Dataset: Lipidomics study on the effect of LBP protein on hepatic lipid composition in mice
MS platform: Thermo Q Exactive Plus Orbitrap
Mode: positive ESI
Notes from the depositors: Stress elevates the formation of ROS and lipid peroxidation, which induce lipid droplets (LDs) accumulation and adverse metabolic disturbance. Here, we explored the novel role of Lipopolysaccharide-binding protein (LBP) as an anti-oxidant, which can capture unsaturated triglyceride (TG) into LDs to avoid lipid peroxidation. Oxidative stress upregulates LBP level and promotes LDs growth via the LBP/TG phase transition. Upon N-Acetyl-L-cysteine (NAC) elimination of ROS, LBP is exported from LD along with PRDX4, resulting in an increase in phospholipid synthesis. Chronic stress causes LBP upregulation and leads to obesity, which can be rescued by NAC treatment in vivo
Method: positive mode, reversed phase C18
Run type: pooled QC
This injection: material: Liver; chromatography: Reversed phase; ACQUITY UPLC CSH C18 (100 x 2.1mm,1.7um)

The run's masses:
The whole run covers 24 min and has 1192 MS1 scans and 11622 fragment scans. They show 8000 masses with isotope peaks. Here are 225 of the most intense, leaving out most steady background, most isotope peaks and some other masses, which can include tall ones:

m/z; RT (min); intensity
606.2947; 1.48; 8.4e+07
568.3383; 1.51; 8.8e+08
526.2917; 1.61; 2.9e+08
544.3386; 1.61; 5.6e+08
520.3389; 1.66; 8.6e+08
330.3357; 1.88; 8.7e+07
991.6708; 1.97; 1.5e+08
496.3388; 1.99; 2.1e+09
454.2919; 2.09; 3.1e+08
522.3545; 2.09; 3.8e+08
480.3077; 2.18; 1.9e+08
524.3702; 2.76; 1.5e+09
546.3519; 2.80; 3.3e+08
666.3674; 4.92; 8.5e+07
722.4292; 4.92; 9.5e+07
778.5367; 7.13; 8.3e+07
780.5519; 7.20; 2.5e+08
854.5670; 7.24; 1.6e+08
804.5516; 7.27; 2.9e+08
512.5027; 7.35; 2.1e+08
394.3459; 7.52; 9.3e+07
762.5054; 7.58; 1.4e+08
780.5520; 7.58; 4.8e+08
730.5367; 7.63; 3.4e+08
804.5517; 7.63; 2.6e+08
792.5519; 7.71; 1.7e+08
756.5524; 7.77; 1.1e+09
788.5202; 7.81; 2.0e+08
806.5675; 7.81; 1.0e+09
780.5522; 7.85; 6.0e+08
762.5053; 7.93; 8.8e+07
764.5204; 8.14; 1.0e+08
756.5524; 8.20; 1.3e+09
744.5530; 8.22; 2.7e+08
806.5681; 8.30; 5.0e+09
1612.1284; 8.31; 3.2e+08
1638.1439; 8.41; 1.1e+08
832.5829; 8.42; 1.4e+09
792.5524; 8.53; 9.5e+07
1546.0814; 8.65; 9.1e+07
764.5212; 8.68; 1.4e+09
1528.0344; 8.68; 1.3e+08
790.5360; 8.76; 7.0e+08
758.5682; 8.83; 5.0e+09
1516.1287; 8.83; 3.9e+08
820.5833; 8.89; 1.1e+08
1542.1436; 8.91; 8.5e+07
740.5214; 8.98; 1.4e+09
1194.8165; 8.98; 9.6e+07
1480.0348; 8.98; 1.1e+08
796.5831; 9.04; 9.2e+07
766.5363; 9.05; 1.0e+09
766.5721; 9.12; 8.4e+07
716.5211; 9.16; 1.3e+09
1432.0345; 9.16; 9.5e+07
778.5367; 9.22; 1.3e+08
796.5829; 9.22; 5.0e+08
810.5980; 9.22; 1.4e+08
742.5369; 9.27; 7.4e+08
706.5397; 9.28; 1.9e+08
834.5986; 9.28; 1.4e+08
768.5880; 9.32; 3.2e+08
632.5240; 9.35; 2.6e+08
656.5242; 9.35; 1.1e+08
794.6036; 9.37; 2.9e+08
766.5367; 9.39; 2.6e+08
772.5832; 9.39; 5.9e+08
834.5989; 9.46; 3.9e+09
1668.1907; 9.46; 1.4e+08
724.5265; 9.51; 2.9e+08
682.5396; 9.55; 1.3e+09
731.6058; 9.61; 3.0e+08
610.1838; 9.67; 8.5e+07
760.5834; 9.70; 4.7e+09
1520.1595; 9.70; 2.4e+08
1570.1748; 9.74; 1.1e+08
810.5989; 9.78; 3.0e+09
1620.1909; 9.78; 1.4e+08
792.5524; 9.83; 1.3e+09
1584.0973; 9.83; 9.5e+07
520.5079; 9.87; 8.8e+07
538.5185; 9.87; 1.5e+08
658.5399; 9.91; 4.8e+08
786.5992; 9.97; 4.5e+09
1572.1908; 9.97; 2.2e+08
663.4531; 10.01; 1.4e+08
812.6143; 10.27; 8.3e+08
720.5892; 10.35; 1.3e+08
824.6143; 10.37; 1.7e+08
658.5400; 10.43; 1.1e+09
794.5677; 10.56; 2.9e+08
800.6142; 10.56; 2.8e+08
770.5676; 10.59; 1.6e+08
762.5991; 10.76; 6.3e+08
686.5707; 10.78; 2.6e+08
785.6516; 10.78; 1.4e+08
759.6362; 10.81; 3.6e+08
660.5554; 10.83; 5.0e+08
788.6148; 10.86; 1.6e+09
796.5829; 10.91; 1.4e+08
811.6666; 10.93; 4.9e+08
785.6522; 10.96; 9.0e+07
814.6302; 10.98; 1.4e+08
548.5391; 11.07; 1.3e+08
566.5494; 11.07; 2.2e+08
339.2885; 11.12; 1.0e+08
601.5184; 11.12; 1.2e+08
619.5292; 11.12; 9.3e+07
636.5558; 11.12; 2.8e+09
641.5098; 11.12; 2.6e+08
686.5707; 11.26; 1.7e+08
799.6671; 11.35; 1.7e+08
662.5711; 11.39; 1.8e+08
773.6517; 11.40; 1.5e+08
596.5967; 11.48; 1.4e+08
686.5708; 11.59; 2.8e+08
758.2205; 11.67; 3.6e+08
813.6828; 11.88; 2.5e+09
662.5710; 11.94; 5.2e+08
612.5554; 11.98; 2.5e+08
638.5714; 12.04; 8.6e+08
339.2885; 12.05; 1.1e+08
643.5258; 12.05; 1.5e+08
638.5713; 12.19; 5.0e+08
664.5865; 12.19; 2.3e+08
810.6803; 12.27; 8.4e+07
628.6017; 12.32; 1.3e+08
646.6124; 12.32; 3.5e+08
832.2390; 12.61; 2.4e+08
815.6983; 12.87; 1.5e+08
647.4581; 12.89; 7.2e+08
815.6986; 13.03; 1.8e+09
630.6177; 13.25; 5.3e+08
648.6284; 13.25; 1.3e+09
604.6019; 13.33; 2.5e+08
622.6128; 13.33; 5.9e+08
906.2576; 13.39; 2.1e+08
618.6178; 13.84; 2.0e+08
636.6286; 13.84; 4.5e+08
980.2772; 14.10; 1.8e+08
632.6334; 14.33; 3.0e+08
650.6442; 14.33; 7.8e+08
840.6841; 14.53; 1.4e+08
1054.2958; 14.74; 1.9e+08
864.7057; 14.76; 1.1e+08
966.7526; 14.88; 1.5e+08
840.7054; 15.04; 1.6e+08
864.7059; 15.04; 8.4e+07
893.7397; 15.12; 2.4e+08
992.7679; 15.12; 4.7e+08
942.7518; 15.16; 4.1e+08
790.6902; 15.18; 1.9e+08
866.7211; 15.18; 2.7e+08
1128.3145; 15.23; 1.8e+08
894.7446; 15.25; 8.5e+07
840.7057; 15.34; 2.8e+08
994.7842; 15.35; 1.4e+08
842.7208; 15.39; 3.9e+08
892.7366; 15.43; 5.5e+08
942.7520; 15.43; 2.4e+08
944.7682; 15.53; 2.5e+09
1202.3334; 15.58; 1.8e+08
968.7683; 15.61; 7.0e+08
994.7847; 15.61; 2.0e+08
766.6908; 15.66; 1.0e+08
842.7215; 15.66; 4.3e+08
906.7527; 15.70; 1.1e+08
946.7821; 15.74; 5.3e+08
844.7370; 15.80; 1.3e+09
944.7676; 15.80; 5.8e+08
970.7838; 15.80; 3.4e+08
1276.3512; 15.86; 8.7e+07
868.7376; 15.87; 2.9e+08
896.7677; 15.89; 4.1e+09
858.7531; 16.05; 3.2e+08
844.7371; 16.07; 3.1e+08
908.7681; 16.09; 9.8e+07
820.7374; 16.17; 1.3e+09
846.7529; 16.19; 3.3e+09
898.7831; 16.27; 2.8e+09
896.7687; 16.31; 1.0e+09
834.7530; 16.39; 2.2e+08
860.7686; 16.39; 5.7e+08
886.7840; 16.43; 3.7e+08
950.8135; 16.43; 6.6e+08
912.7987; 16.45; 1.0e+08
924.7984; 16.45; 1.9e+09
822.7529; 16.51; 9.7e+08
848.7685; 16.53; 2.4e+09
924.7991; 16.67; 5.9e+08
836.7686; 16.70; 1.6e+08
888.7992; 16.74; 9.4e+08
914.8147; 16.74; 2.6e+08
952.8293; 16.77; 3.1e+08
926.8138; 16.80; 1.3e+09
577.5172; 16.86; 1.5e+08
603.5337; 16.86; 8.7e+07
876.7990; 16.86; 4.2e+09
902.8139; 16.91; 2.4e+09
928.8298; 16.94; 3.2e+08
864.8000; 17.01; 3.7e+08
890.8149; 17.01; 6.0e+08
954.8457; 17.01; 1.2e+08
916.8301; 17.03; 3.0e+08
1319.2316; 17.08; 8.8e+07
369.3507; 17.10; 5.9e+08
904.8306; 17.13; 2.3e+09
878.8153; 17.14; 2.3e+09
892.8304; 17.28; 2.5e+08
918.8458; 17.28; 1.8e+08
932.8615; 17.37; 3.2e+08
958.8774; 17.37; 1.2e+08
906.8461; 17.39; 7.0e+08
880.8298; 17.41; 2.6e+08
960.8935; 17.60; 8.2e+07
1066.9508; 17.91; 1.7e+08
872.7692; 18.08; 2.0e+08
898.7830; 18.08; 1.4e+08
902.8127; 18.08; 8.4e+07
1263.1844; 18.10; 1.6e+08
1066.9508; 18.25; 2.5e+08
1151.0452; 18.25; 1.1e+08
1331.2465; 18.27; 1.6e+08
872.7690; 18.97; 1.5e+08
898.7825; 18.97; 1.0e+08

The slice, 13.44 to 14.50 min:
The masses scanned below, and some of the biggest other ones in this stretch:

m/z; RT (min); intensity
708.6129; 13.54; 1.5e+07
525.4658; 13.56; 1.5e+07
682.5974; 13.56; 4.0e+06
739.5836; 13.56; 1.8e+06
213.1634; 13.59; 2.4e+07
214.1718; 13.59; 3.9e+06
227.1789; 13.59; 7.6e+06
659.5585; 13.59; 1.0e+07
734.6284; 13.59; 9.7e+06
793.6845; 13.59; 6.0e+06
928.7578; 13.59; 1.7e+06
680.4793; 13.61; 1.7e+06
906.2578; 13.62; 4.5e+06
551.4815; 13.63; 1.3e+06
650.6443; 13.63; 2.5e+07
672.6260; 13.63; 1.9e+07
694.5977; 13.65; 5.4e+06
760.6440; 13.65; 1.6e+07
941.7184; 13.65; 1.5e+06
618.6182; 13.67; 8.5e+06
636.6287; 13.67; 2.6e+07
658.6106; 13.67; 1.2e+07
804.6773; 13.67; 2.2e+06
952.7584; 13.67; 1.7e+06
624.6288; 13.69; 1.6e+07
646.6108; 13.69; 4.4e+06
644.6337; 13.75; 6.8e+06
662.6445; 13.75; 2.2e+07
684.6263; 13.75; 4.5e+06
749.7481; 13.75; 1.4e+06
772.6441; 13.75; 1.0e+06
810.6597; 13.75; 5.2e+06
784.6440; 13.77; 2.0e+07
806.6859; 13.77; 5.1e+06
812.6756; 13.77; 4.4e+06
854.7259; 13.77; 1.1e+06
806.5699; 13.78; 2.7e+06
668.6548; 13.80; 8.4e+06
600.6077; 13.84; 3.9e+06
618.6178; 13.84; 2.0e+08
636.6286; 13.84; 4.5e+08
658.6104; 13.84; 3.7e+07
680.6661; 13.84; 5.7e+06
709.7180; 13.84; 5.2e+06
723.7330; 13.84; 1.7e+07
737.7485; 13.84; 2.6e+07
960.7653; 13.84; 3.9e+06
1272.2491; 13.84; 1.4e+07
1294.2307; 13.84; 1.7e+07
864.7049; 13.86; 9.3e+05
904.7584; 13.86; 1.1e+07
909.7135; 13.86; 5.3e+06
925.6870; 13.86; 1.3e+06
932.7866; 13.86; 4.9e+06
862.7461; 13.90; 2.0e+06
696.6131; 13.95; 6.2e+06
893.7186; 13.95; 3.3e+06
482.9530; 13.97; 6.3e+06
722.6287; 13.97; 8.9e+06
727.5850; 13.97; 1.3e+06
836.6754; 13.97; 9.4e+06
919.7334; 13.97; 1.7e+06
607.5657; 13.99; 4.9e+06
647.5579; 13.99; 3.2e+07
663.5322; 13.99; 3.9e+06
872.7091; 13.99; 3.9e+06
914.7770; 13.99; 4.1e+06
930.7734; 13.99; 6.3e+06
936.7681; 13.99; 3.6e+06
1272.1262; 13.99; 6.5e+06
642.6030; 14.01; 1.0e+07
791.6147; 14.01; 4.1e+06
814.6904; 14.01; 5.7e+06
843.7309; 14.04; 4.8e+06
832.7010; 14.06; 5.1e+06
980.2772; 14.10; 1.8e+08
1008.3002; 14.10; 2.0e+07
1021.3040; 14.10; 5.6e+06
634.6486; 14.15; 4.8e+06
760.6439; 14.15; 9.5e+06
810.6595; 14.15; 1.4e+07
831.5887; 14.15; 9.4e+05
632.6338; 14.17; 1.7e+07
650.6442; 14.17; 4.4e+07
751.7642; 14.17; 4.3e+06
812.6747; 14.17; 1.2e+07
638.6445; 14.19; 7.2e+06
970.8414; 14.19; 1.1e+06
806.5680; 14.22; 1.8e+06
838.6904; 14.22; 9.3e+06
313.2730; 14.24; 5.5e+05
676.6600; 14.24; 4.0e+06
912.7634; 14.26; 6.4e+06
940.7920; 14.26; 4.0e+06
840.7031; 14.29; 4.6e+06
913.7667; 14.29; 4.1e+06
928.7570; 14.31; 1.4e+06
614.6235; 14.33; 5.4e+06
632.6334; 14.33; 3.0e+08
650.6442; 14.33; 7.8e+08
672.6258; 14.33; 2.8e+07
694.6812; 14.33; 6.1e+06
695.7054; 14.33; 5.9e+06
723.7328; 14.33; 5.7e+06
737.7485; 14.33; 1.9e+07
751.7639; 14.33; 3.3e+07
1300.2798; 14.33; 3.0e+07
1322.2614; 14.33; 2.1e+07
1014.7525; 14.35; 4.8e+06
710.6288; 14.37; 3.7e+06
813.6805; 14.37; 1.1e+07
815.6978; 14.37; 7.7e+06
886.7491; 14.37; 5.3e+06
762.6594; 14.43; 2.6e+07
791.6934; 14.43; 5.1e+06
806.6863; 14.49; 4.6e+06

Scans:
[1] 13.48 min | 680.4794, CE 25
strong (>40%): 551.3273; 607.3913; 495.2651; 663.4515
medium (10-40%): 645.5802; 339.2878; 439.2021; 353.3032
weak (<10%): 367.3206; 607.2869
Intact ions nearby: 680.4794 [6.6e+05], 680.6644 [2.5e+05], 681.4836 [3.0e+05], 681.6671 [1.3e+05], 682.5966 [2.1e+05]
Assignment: Likely Tris(2,4-di-tert-butylphenyl)phosphate, CC(C)(C)c1ccc(OP(=O)(Oc2ccc(C(C)(C)C)cc2C(C)(C)C)Oc2ccc(C(C)(C)C)cc2C(C)(C)C)c(C(C)(C)C)c1 or a close isomer (C42H63O4P, [M+NH4]+).
Peaks:
439.2021 = C26H32O4P+
495.2651 = C30H40O4P+ loss of C12H27N
551.3273 = C34H48O4P+ loss of C8H19N
607.3913 = C38H56O4P+ loss of C4H11N
Candidates for C42H63O4P [M+NH4]+, with the chance of each:
35% Tris(2,4-di-tert-butylphenyl)phosphate, CC(C)(C)c1ccc(OP(=O)(Oc2ccc(C(C)(C)C)cc2C(C)(C)C)Oc2ccc(C(C)(C)C)cc2C(C)(C)C)c(C(C)(C)C)c1
4% tris(3,5-ditert-butylphenyl) phosphate, CC(C)(C)c1cc(OP(=O)(Oc2cc(C(C)(C)C)cc(C(C)(C)C)c2)Oc2cc(C(C)(C)C)cc(C(C)(C)C)c2)cc(C(C)(C)C)c1
61% other

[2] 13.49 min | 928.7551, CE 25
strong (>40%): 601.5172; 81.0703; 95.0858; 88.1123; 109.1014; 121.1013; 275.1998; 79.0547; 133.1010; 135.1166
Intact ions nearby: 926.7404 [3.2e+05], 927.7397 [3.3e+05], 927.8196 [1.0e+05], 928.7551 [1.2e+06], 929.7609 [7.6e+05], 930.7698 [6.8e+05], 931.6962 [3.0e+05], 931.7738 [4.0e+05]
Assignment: Ion formula C57H102NO8+; adduct and structure open. Likely class: Glycerolipids.
Peaks:
79.0547 = C6H7+
81.0703 = C6H9+
95.0858 = C7H11+
109.1014 = C8H13+
121.1013 = C9H13+
133.1010 = C10H13+
135.1166 = C10H15+

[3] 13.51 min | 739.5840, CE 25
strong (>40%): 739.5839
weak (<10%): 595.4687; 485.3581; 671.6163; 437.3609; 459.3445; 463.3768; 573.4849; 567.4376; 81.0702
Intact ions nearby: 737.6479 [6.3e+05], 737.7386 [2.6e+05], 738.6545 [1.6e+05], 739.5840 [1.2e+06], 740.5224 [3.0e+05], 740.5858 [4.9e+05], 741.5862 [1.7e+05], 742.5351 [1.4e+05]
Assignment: Tentative composition C45H80NaO6+.
Peaks:
81.0702 = C6H9+
437.3609 = C25H50NaO4+
459.3445 = C27H48NaO4+
463.3768 = C27H52NaO4+
567.4376 = C35H60NaO4+ loss of C10H20O2
573.4849 = C35H66NaO4+ loss of C10H14O2
595.4687 = C37H64NaO4+ loss of C8H16O2
739.5839 = precursor

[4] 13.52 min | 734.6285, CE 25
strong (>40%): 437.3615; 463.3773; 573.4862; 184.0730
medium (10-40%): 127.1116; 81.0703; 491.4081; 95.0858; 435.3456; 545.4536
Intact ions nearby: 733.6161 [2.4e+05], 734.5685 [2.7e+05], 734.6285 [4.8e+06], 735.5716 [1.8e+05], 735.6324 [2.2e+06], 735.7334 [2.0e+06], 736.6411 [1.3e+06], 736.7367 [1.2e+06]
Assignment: [M+NH4]+ of TG 42:3, C45H80O6 (rule-based lipid annotation).
Peaks:
81.0703 = C6H9+
95.0858 = C7H11+
127.1116 = C8H15O+
437.3615 = C27H49O4+
463.3773 = C29H51O4+
573.4862 = C37H65O4+ loss of C8H19NO2

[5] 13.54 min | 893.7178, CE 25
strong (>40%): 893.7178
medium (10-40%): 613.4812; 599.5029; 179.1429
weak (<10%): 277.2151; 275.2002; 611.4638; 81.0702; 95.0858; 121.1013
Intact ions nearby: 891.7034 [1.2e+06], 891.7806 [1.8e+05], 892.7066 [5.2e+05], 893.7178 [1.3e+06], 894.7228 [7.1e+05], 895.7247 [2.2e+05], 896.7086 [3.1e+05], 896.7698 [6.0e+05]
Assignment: Tentative composition C55H98NaO7+.
Peaks:
81.0702 = C6H9+
95.0858 = C7H11+
121.1013 = C9H13+
179.1429 = C12H19O+
275.2002 = C18H27O2+
277.2151 = C16H30NaO2+
611.4638 = C37H64NaO5+
893.7178 = precursor

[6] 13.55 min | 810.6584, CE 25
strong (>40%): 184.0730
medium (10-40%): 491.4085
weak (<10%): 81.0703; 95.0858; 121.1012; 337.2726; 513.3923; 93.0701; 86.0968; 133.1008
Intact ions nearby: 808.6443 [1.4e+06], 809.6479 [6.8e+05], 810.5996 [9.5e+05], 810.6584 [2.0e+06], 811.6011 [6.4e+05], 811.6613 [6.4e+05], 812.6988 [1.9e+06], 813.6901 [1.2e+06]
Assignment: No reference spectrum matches. No formula scored well. Low-mass fragments fit 121.1012 C9H13+, 95.0858 C7H11+, 81.0703 C6H9+.

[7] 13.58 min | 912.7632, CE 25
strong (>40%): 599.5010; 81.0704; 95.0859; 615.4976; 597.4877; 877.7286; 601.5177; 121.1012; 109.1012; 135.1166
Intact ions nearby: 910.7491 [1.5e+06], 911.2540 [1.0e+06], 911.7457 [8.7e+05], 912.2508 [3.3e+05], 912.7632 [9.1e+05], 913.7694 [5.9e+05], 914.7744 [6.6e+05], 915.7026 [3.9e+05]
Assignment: Ion formula C57H102NO7+; adduct and structure open. Likely class: Glycerolipids.
Peaks:
81.0704 = C6H9+
95.0859 = C7H11+
109.1012 = C8H13+
121.1012 = C9H13+
135.1166 = C10H15+
597.4877 = C39H65O4+
601.5177 = C39H69O4+
615.4976 = C39H67O5+
877.7286 = C57H97O6+ loss of H2O + NH3

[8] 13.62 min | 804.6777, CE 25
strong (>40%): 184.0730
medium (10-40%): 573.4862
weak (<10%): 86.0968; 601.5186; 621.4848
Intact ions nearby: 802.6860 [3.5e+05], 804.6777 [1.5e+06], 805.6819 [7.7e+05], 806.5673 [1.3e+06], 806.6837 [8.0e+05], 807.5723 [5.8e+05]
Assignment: Probably PC O-38:0, C46H94NO7P, as [M+H]+.
Peaks:
184.0730 = C5H15NO4P+

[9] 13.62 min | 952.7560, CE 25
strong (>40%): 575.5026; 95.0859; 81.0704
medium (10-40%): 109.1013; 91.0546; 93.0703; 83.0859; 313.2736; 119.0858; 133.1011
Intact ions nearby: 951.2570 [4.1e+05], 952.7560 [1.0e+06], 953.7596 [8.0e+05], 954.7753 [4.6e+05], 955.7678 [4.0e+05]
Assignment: Tentative composition C57H103NNaO8+. Another ion of the same compound would help confirm this.
Peaks:
81.0704 = C6H9+
83.0859 = C6H11+
91.0546 = C7H7+
93.0703 = C7H9+
95.0859 = C7H11+
109.1013 = C8H13+
119.0858 = C9H11+
133.1011 = C10H13+
313.2736 = C19H37O3+

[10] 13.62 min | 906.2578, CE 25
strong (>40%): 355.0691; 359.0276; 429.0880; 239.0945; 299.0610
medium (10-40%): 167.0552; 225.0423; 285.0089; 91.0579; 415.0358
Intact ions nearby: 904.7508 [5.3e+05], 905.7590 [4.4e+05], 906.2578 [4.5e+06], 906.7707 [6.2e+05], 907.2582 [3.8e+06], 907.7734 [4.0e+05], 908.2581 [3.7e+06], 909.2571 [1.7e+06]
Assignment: Likely siloxane background ion.

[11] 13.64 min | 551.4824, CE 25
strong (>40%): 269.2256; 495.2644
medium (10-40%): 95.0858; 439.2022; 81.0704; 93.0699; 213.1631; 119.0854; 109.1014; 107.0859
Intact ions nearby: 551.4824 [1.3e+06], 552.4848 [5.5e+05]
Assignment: Tentative composition C38H63O2+.

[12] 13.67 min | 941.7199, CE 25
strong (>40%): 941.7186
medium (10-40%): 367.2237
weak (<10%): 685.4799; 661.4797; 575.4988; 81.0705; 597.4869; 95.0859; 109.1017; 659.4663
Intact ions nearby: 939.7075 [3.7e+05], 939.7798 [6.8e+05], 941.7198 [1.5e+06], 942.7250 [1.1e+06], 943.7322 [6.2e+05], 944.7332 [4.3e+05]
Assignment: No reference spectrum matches. No formula scored well. Low-mass fragments fit 109.1017 C8H13+, 95.0859 C7H11+, 81.0705 C6H9+.

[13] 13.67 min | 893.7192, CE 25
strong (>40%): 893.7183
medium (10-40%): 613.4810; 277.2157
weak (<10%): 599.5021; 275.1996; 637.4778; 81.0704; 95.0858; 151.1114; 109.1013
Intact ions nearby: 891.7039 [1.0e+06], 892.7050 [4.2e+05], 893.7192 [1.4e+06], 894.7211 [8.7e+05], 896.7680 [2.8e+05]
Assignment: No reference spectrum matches. No formula scored well. Low-mass fragments fit 109.1013 C8H13+, 95.0858 C7H11+, 81.0704 C6H9+.

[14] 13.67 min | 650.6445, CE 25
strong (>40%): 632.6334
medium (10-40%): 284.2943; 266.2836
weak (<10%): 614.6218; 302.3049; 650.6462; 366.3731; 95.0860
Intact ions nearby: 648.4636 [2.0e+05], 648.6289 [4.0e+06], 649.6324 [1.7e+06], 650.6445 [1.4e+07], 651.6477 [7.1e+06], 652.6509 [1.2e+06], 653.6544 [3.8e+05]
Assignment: Tentatively the lipid Cer 42:1;O2 (C42H83NO3, [M+H]+).
Peaks:
266.2836 = C18H36N+
284.2943 = C18H38NO+
302.3049 = C18H40NO2+
614.6218 = C42H80NO+ loss of 2 H2O
632.6334 = C42H82NO2+ loss of H2O
650.6462 = precursor

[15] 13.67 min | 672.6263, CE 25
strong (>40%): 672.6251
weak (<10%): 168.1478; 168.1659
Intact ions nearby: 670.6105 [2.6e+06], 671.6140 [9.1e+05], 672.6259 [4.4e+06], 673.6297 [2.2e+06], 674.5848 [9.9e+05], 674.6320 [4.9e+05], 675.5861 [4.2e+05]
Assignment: Elutes with scan 14, and together they fit one molecule, C42H83NO3, as [M+H]+ there and [M+Na]+ here. That would make the ion C42H83NNaO3+.

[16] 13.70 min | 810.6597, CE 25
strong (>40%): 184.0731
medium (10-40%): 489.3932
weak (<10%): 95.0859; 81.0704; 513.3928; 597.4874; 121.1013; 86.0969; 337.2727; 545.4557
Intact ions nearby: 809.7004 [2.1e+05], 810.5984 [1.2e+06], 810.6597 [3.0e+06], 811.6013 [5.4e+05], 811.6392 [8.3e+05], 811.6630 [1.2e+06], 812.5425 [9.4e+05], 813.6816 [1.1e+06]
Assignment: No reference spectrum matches. No formula scored well. Low-mass fragments fit 95.0859 C7H11+, 81.0704 C6H9+.

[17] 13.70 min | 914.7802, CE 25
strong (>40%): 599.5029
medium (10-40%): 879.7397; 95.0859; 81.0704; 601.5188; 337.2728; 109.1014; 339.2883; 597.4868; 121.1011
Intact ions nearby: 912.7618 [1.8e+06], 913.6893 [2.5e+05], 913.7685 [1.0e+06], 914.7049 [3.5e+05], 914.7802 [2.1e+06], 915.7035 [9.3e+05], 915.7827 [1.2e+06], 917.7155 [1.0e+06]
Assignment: Likely formula C57H100O7 ([M+NH4]+, ion C57H104NO7+). Likely class: Glycerolipids.
Peaks:
81.0704 = C6H9+
95.0859 = C7H11+
109.1014 = C8H13+
121.1011 = C9H13+
337.2728 = C21H37O3+
597.4868 = C39H65O4+
599.5029 = C39H67O4+
601.5188 = C39H69O4+

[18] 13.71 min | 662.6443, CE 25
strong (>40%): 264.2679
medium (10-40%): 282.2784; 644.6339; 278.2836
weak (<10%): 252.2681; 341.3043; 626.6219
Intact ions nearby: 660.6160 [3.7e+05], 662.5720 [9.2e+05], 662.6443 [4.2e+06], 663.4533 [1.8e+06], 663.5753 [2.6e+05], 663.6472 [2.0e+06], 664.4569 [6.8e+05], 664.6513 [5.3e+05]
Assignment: Lipid: Cer 18:1;O2/25:1 (C43H83NO3, [M+H]+).
Peaks:
252.2681 = C17H34N+
264.2679 = C18H34N+
278.2836 = C19H36N+
282.2784 = C18H36NO+
341.3043 = C21H41O3+
626.6219 = C43H80NO+ loss of 2 H2O
644.6339 = C43H82NO2+ loss of H2O

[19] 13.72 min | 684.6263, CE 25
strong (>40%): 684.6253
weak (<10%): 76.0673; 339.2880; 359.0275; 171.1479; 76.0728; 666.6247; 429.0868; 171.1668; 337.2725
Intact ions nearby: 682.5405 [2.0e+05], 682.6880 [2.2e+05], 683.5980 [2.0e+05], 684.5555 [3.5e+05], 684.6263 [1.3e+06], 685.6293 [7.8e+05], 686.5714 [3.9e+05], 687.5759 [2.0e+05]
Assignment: Appears at about the same time as scan 18, and together they fit one molecule, C43H83NO3, as [M+H]+ there and [M+Na]+ here. So this ion is probably C43H83NNaO3+.

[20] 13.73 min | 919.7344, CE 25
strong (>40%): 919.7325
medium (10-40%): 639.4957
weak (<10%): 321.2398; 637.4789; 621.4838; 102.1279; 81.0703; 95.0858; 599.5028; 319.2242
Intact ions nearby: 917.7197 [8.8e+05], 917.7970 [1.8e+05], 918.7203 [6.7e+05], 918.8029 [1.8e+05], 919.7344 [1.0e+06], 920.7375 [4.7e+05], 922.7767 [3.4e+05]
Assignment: Tentative composition C57H100NaO7+.
Peaks:
81.0703 = C6H9+
95.0858 = C7H11+
319.2242 = C18H32NaO3+
321.2398 = C18H34NaO3+
621.4838 = C39H66NaO4+
637.4789 = C39H66NaO5+
639.4957 = C39H68NaO5+
919.7325 = precursor

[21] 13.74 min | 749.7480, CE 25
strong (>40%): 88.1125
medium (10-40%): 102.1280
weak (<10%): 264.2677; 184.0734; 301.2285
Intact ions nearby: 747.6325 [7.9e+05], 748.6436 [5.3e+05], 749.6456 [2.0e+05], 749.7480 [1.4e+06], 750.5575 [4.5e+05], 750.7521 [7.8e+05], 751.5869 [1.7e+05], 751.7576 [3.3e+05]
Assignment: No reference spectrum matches. Formula candidates: C48H97N2O3+, score 0.61. If right, neutral C48H96N2O3, [M+H]+. If C48H97N2O3+: assigned product ions: 102.1280 C6H16N+, 88.1125 C5H14N+.

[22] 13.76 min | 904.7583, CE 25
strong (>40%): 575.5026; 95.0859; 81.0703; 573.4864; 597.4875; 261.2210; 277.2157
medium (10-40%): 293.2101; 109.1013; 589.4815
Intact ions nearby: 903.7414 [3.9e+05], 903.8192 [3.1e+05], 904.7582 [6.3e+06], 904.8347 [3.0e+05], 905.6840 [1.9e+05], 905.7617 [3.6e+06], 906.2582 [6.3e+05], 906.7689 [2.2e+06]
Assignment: Tentative composition C55H102NO8+.
Peaks:
81.0703 = C6H9+
95.0859 = C7H11+
109.1013 = C8H13+
261.2210 = C18H29O+
277.2157 = C18H29O2+
573.4864 = C37H65O4+
575.5026 = C37H67O4+
589.4815 = C37H65O5+

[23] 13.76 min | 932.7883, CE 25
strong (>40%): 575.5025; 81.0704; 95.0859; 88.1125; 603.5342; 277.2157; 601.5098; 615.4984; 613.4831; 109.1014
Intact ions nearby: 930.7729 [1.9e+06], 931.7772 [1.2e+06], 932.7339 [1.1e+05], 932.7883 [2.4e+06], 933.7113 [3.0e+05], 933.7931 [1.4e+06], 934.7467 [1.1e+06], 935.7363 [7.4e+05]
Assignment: Tentative composition C57H106NO8+. Another ion of the same compound would help confirm this.
Peaks:
81.0704 = C6H9+
88.1125 = C5H14N+
95.0859 = C7H11+
109.1014 = C8H13+
277.2157 = C18H29O2+
575.5025 = C37H67O4+
601.5098 = C38H67NO4+•
603.5342 = C39H71O4+
615.4984 = C39H67O5+

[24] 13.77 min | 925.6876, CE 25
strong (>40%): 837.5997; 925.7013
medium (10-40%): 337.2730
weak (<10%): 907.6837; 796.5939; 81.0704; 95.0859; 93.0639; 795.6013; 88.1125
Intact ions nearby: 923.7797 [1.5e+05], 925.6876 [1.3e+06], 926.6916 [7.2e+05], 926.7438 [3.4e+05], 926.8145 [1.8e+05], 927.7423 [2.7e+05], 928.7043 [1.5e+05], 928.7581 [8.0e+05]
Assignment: Comes out with scan 22, and the two masses fit one molecule, C55H98O8, as [M+NH4]+ there and [M+K]+ here. The ion is then C55H98KO8+.
Peaks:
81.0704 = C6H9+
95.0859 = C7H11+
337.2730 = C21H37O3+
837.5997 = C50H86KO7+ loss of C5H12O
907.6837 = C55H96KO7+ loss of H2O
925.7013 = precursor

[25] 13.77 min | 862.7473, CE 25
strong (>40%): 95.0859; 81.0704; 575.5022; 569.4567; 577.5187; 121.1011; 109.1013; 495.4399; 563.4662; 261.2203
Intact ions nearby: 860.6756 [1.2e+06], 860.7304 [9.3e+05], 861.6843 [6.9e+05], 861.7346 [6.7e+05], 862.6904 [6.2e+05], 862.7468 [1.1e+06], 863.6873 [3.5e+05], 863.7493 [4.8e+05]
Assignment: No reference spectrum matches. No formula scored well. Low-mass fragments fit 121.1011 C9H13+, 109.1013 C8H13+, 95.0859 C7H11+, 81.0704 C6H9+.

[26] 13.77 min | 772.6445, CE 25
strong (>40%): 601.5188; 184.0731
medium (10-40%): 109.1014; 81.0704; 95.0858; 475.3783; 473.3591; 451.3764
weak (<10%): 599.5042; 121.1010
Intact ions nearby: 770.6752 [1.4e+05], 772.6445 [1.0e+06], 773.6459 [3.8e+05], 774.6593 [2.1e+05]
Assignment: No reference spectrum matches. No formula scored well. Low-mass fragments fit 121.1010 C9H13+, 109.1014 C8H13+, 95.0858 C7H11+, 81.0704 C6H9+.

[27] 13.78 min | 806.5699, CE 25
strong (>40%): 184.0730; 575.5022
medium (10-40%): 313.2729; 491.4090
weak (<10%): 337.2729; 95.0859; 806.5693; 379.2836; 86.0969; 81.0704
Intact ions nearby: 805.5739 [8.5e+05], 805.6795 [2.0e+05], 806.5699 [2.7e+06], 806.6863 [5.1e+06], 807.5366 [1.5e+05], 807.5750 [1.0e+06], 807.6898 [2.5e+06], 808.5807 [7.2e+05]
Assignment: Probably PC 38:6, C46H81NO8P, as [M]+. The spectrum may be mixed.
Peaks:
81.0704 = C6H9+
86.0969 = C5H12N+
95.0859 = C7H11+
184.0730 = C5H15NO4P+
313.2729 = C19H37O3+
337.2729 = C21H37O3+
379.2836 = C23H39O4+
491.4090 = C31H55O4+
575.5022 = C37H67O4+
806.5693 = precursor

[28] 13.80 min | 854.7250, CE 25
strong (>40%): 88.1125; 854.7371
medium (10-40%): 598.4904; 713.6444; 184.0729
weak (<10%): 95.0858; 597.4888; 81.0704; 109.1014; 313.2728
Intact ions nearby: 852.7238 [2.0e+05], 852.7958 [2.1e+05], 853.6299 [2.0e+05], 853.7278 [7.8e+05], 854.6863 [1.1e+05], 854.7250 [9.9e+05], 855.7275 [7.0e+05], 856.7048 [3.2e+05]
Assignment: Tentative composition C55H97O6+. What was isolated is the M+1 isotope of that ion.

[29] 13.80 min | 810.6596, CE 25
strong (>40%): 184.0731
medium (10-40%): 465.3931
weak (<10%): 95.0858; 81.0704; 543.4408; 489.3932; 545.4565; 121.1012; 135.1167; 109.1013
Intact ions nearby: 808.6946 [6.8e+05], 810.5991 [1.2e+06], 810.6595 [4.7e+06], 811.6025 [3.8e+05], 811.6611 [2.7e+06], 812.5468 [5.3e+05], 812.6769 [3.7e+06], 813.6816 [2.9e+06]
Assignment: Level 3: TG 48:7 | C51H84O6 | [M+NH4]+.
Peaks:
81.0704 = C6H9+
95.0858 = C7H11+
109.1013 = C8H13+
121.1012 = C9H13+
135.1167 = C10H15+
465.3931 = C29H53O4+
489.3932 = C31H53O4+
543.4408 = C35H59O4+
545.4565 = C35H61O4+

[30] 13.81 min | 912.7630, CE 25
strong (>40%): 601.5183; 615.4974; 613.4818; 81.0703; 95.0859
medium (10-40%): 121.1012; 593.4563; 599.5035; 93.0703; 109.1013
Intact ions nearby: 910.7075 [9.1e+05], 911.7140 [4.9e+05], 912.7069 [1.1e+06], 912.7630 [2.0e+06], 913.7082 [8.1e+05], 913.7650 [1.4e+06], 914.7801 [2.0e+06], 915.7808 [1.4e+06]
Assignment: Tentative composition C57H102NO7+.
Peaks:
81.0703 = C6H9+
93.0703 = C7H9+
95.0859 = C7H11+
109.1013 = C8H13+
121.1012 = C9H13+
599.5035 = C39H67O4+
601.5183 = C39H69O4+
613.4818 = C39H65O5+
615.4974 = C39H67O5+

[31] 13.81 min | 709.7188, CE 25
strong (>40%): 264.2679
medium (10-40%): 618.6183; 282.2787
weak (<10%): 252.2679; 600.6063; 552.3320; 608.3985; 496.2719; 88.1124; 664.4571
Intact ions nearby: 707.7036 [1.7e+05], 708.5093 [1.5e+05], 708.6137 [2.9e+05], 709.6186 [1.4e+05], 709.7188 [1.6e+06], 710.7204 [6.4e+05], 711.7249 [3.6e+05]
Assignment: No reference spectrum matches. Formula candidates: C45H93N2O3+, score 0.14. Low-mass fragments fit 88.1124 C5H14N+.

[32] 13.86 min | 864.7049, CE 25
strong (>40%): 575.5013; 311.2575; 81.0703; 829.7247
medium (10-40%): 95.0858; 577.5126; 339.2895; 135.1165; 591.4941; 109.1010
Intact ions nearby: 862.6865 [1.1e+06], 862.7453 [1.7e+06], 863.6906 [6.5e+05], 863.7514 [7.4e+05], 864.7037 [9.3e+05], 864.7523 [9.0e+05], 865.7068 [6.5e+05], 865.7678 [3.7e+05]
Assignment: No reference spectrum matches. No formula scored well. Low-mass fragments fit 135.1165 C10H15+, 109.1010 C8H13+, 95.0858 C7H11+, 81.0703 C6H9+.

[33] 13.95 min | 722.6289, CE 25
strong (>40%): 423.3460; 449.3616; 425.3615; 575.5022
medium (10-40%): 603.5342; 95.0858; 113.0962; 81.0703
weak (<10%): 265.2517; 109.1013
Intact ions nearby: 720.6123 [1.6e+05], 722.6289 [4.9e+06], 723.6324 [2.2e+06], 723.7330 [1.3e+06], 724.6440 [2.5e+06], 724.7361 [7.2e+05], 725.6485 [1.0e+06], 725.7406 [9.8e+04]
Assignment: Lipid: TG 41:2 (C44H80O6, [M+NH4]+).
Peaks:
81.0703 = C6H9+
95.0858 = C7H11+
109.1013 = C8H13+
113.0962 = C7H13O+
423.3460 = C26H47O4+
425.3615 = C26H49O4+
449.3616 = C28H49O4+
575.5022 = C37H67O4+ loss of C7H17NO2
603.5342 = C39H71O4+ loss of C5H13NO2

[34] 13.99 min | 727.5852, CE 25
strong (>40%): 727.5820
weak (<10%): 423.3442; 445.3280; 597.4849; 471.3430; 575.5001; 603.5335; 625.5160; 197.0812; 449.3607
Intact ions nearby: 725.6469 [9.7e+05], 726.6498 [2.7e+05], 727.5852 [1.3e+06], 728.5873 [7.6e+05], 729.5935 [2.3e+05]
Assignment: Comes out with scan 33, and the two masses fit one molecule, C44H80O6, as [M+NH4]+ there and [M+Na]+ here. The ion is then C44H80NaO6+.
Peaks:
197.0812 = C10H13O4+
423.3442 = C24H48NaO4+
445.3280 = C26H46NaO4+
449.3607 = C26H50NaO4+
575.5001 = C35H68NaO4+ loss of C9H12O2
597.4849 = C37H66NaO4+ loss of C7H14O2
625.5160 = C39H70NaO4+ loss of C5H10O2
727.5820 = precursor

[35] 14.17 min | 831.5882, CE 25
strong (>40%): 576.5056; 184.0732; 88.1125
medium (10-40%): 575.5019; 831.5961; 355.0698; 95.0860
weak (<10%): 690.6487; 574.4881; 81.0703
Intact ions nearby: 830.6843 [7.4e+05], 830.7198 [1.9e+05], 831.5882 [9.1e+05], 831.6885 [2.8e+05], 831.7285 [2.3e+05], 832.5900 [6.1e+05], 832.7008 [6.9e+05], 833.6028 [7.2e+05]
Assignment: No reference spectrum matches. No formula scored well. Low-mass fragments fit 95.0860 C7H11+, 88.1125 C5H14N+, 81.0703 C6H9+.

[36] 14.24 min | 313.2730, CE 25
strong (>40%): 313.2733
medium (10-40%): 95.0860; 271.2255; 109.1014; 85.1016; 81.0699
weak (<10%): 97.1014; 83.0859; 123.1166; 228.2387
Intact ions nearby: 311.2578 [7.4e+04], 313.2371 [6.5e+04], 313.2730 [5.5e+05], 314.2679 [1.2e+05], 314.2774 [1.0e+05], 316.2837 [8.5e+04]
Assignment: Ion formula C19H37O3+; adduct and structure open. May be an in-source fragment.
Peaks:
81.0699 = C6H9+
83.0859 = C6H11+
85.1016 = C6H13+
95.0860 = C7H11+
97.1014 = C7H13+
109.1014 = C8H13+
123.1166 = C9H15+ loss of C10H22O3
313.2733 = precursor

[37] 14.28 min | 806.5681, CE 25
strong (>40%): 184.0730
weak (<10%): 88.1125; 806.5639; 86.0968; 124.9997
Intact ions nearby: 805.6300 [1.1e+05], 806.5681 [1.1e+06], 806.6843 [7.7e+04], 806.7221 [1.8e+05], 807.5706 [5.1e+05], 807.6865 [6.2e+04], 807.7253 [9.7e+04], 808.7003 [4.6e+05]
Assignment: Likely formula C46H80NO8P ([M+H]+, ion C46H81NO8P+). Likely class: Glycerophospholipids.
Peaks:
86.0968 = C5H12N+
88.1125 = C5H14N+
184.0730 = C5H15NO4P+
806.5639 = precursor

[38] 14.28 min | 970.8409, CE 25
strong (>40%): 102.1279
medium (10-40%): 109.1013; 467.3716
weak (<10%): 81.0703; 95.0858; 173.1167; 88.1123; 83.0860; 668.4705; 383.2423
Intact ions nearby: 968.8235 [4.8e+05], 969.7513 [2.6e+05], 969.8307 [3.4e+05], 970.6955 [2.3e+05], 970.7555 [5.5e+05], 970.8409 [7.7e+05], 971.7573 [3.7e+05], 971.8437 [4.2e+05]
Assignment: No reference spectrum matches. No formula scored well. Low-mass fragments fit 109.1013 C8H13+, 102.1279 C6H16N+, 81.0703 C6H9+. The spectrum may be mixed.

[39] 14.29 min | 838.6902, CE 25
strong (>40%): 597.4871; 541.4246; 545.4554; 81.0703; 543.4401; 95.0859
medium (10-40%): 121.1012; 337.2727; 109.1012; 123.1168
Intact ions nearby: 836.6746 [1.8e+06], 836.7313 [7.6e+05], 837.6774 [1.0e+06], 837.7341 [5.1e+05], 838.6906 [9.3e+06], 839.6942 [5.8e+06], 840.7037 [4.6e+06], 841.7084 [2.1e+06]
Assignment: [M+NH4]+ of TG 50:7, C53H88O6 (rule-based lipid annotation).
Peaks:
81.0703 = C6H9+
95.0859 = C7H11+
109.1012 = C8H13+
121.1012 = C9H13+
123.1168 = C9H15+
541.4246 = C35H57O4+
543.4401 = C35H59O4+
545.4554 = C35H61O4+
597.4871 = C39H65O4+

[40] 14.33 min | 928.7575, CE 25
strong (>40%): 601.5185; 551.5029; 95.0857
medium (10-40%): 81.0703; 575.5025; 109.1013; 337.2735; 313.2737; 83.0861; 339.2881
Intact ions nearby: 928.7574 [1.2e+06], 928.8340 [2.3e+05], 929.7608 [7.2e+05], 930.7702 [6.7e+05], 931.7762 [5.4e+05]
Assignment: Likely formula C57H98O8 ([M+NH4]+, ion C57H102NO8+). Likely class: Glycerolipids.
Peaks:
81.0703 = C6H9+
83.0861 = C6H11+
95.0857 = C7H11+
109.1013 = C8H13+
313.2737 = C19H37O3+
337.2735 = C21H37O3+
551.5029 = C35H67O4+
575.5025 = C37H67O4+
601.5185 = C39H69O4+

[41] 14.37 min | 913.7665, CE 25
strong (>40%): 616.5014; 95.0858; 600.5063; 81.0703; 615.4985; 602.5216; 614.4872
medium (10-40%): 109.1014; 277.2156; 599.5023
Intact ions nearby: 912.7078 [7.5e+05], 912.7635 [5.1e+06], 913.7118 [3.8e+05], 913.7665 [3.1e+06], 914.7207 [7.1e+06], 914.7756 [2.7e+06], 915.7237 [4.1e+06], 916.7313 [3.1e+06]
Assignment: Tentative composition C57H102NO7+. Likely class: Glycerolipids. What was isolated is the M+1 isotope of that ion.

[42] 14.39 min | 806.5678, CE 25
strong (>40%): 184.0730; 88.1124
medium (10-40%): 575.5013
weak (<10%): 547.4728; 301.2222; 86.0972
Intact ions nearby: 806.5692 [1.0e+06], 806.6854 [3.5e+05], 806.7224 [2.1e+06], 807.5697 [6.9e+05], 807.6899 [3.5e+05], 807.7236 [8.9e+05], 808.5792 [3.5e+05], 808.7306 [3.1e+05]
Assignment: Likely formula C46H80NO8P ([M+H]+, ion C46H81NO8P+).
Peaks:
88.1124 = C5H14N+
184.0730 = C5H15NO4P+
547.4728 = C35H63O4+

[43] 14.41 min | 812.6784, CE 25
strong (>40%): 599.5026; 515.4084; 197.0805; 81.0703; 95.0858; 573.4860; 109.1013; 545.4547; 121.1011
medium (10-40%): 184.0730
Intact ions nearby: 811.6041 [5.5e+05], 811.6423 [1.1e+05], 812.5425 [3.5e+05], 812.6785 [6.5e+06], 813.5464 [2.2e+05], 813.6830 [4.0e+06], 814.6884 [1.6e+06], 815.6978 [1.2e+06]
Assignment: Level 3: TG 48:6 | C51H86O6 | [M+NH4]+.
Peaks:
81.0703 = C6H9+
95.0858 = C7H11+
109.1013 = C8H13+
121.1011 = C9H13+
197.0805 = C10H13O4+
515.4084 = C33H55O4+
599.5026 = C39H67O4+

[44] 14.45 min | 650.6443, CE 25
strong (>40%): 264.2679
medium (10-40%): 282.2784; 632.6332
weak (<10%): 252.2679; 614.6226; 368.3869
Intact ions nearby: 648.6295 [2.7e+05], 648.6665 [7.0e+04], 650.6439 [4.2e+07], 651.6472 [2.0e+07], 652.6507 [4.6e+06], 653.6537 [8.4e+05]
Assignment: Level 3: Cer 18:1;O2/24:0 | C42H83NO3 | [M+H]+.
Peaks:
252.2679 = C17H34N+
264.2679 = C18H34N+
282.2784 = C18H36NO+
632.6332 = C42H82NO2+ loss of H2O

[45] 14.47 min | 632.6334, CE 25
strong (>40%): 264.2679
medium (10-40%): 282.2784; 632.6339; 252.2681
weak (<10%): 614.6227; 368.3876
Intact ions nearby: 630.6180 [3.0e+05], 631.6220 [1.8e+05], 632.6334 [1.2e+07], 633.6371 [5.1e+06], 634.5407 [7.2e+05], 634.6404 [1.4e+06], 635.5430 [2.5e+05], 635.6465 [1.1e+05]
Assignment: Comes out with scan 44, and together they fit one molecule, C42H83NO3, as [M+H]+ there and [M+H-H2O]+ here. The ion is then C42H82NO2+.
Peaks:
252.2681 = C17H34N+
264.2679 = C18H34N+
282.2784 = C18H36NO+
632.6339 = precursor

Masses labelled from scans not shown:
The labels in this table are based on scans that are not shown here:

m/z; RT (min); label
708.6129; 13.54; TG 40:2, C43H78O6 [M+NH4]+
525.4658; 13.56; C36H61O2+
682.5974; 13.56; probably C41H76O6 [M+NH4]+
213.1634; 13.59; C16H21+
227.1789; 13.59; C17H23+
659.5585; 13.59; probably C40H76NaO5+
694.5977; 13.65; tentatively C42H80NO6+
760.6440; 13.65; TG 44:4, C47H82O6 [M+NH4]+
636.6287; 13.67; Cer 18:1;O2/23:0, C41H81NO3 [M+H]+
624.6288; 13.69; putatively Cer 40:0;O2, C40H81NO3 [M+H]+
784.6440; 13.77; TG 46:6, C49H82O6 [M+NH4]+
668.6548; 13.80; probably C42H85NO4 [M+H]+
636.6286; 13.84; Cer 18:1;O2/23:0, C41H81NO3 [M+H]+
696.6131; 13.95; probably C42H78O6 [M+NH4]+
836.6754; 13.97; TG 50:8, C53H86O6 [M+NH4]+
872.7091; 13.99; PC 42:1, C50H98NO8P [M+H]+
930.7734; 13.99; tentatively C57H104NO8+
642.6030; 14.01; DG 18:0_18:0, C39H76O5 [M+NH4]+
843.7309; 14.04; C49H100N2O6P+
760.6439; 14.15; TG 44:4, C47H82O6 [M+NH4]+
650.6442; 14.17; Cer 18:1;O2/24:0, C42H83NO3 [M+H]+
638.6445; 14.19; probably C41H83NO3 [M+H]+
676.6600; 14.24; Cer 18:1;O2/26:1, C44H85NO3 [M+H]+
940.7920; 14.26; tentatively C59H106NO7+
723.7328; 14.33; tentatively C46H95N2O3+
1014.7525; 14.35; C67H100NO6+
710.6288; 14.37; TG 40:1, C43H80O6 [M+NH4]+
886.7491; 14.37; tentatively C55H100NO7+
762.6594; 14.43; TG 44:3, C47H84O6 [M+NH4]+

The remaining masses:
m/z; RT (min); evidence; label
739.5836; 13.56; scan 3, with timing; probably [M+Na]+ of the molecule that gives 734.6284 (TG 42:3)
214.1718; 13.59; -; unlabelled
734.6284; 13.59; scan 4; TG 42:3, C45H80O6 [M+NH4]+
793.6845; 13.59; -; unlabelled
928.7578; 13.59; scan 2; C57H102NO8+
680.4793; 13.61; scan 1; likely Tris(2,4-di-tert-butylphenyl)phosphate or an isomer, C42H63O4P [M+NH4]+, usually a lab contaminant
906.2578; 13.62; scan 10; probably a siloxane background ion
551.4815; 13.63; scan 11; tentatively C38H63O2+
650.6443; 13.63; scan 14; tentatively Cer 42:1;O2, C42H83NO3 [M+H]+
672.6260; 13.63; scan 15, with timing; probably [M+Na]+ of the molecule that gives 650.6443 (tentatively Cer 42:1;O2)
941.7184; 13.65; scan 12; unlabelled
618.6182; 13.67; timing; probably [M+H-H2O]+ of the molecule that gives 636.6287 (Cer 18:1;O2/23:0)
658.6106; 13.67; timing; probably [M+Na]+ of the molecule that gives 636.6287 (Cer 18:1;O2/23:0)
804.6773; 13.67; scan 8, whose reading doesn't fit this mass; unlabelled
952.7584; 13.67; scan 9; tentatively C57H103NNaO8+
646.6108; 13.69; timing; probably [M+Na]+ of the molecule that gives 624.6288 (putatively Cer 40:0;O2)
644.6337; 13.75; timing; probably [M+H-H2O]+ of the molecule that gives 662.6445 (Cer 18:1;O2/25:1)
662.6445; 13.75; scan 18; Cer 18:1;O2/25:1, C43H83NO3 [M+H]+
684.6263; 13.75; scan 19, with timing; probably [M+Na]+ of the molecule that gives 662.6445 (Cer 18:1;O2/25:1)
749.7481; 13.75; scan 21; unlabelled
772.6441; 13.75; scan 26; unlabelled
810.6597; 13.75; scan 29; TG 48:7, C51H84O6 [M+NH4]+
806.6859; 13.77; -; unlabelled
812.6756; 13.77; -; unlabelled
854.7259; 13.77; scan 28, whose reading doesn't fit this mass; unlabelled
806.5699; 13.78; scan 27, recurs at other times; likely PC 38:6, C46H81NO8P [M]+ (the spectrum may be mixed) (perhaps background, or a peak's tail)
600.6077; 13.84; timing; probably [M+H-2H2O]+ of the molecule that gives 636.6286 (Cer 18:1;O2/23:0)
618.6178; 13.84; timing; probably [M+H-H2O]+ of the molecule that gives 636.6286 (Cer 18:1;O2/23:0)
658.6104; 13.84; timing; probably [M+Na]+ of the molecule that gives 636.6286 (Cer 18:1;O2/23:0)
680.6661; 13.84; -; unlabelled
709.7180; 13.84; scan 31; unlabelled
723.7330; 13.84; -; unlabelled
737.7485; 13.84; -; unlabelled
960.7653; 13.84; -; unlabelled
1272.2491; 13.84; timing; probably [2M+H]+ of the molecule that gives 636.6286 (Cer 18:1;O2/23:0)
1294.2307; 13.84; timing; probably [2M+Na]+ of the molecule that gives 636.6286 (Cer 18:1;O2/23:0)
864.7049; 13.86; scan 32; unlabelled
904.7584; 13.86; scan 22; tentatively C55H102NO8+, which with 909.7135 and 925.6870 fits [M+NH4]+ of C55H98O8
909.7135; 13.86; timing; probably [M+Na]+ of the molecule that gives 904.7584 (tentatively C55H98O8)
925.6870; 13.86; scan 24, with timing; probably [M+K]+ of the molecule that gives 904.7584 (tentatively C55H98O8)
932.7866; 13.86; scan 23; tentatively C57H106NO8+
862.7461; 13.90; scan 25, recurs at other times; unlabelled (perhaps background, or a peak's tail)
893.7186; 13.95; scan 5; tentatively C55H98NaO7+
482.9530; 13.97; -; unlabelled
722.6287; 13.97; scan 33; TG 41:2, C44H80O6 [M+NH4]+
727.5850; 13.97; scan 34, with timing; probably [M+Na]+ of the molecule that gives 722.6287 (TG 41:2)
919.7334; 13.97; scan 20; tentatively C57H100NaO7+
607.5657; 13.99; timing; probably [M+H-H2O]+ of the molecule that gives 642.6030 (DG 18:0_18:0)
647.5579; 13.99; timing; probably [M+Na]+ of the molecule that gives 642.6030 (DG 18:0_18:0)
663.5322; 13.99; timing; probably [M+K]+ of the molecule that gives 642.6030 (DG 18:0_18:0)
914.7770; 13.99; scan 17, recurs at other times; probably C57H100O7 [M+NH4]+ (perhaps background, or a peak's tail)
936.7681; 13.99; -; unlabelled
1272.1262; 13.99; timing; probably [2M+Na]+ of the molecule that gives 642.6030 (DG 18:0_18:0)
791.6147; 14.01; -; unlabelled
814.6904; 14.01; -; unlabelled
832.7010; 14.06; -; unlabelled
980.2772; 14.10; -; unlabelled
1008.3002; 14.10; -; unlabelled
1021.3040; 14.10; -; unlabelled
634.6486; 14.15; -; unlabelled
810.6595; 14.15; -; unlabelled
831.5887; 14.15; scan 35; unlabelled
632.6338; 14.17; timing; probably [M+H-H2O]+ of the molecule that gives 650.6442 (Cer 18:1;O2/24:0)
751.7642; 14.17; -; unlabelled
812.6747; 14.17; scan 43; TG 48:6, C51H86O6 [M+NH4]+
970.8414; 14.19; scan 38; unlabelled
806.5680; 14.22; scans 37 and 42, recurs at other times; probably C46H80NO8P [M+H]+ (perhaps background, or a peak's tail)
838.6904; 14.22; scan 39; TG 50:7, C53H88O6 [M+NH4]+
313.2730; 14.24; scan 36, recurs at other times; C19H37O3+ (perhaps background, or a peak's tail)
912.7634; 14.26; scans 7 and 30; C57H102NO7+
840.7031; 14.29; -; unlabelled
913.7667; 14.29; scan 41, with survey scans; probably an isotope peak of 912.7634
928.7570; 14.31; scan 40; probably C57H98O8 [M+NH4]+
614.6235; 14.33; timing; probably [M+H-2H2O]+ of the molecule that gives 650.6442 (Cer 18:1;O2/24:0)
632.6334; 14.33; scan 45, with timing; probably [M+H-H2O]+ of the molecule that gives 650.6442 (Cer 18:1;O2/24:0)
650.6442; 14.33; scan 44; Cer 18:1;O2/24:0, C42H83NO3 [M+H]+
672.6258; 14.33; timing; probably [M+Na]+ of the molecule that gives 650.6442 (Cer 18:1;O2/24:0)
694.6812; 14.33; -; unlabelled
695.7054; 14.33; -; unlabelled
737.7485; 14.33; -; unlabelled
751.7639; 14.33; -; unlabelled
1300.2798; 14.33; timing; probably [2M+H]+ of the molecule that gives 650.6442 (Cer 18:1;O2/24:0)
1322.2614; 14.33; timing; probably [2M+Na]+ of the molecule that gives 650.6442 (Cer 18:1;O2/24:0)
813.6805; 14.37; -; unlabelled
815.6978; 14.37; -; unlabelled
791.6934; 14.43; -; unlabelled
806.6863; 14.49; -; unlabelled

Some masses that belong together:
- At 13.59 min, 2 masses probably come from one molecule, TG 42:3 (C45H80O6): 734.6284 [M+NH4]+ and 739.5836 [M+Na]+.
- At 13.63 min, 2 masses probably come from one molecule, tentatively Cer 42:1;O2 (C42H83NO3): 650.6443 [M+H]+ and 672.6260 [M+Na]+.
- At 13.67 min, 3 masses probably come from one molecule, Cer 18:1;O2/23:0 (C41H81NO3): 636.6287 [M+H]+, 658.6106 [M+Na]+ and 618.6182 [M+H-H2O]+.
- At 13.69 min, 2 masses probably come from one molecule, putatively Cer 40:0;O2 (C40H81NO3): 624.6288 [M+H]+ and 646.6108 [M+Na]+.
- At 13.75 min, 3 masses probably come from one molecule, Cer 18:1;O2/25:1 (C43H83NO3): 662.6445 [M+H]+, 684.6263 [M+Na]+ and 644.6337 [M+H-H2O]+.
- At 13.84 min, 6 masses probably come from one molecule, Cer 18:1;O2/23:0 (C41H81NO3): 636.6286 [M+H]+, 658.6104 [M+Na]+, 618.6178 [M+H-H2O]+, 600.6077 [M+H-2H2O]+, 1272.2491 [2M+H]+ and 1294.2307 [2M+Na]+.
- At 13.86 min, 3 masses probably come from one molecule, C55H98O8: 904.7584 [M+NH4]+, 909.7135 [M+Na]+ and 925.6870 [M+K]+.
- At 13.97 min, 2 masses probably come from one molecule, TG 41:2 (C44H80O6): 722.6287 [M+NH4]+ and 727.5850 [M+Na]+.
- At 14.01 min, 5 masses probably come from one molecule, DG 18:0_18:0 (C39H76O5): 642.6030 [M+NH4]+, 647.5579 [M+Na]+, 663.5322 [M+K]+, 607.5657 [M+H-H2O]+ and 1272.1262 [2M+Na]+.
- At 14.17 min, 2 masses probably come from one molecule, Cer 18:1;O2/24:0 (C42H83NO3): 650.6442 [M+H]+ and 632.6338 [M+H-H2O]+.
- At 14.33 min, 6 masses probably come from one molecule, Cer 18:1;O2/24:0 (C42H83NO3): 650.6442 [M+H]+, 672.6258 [M+Na]+, 632.6334 [M+H-H2O]+, 614.6235 [M+H-2H2O]+, 1300.2798 [2M+H]+ and 1322.2614 [2M+Na]+.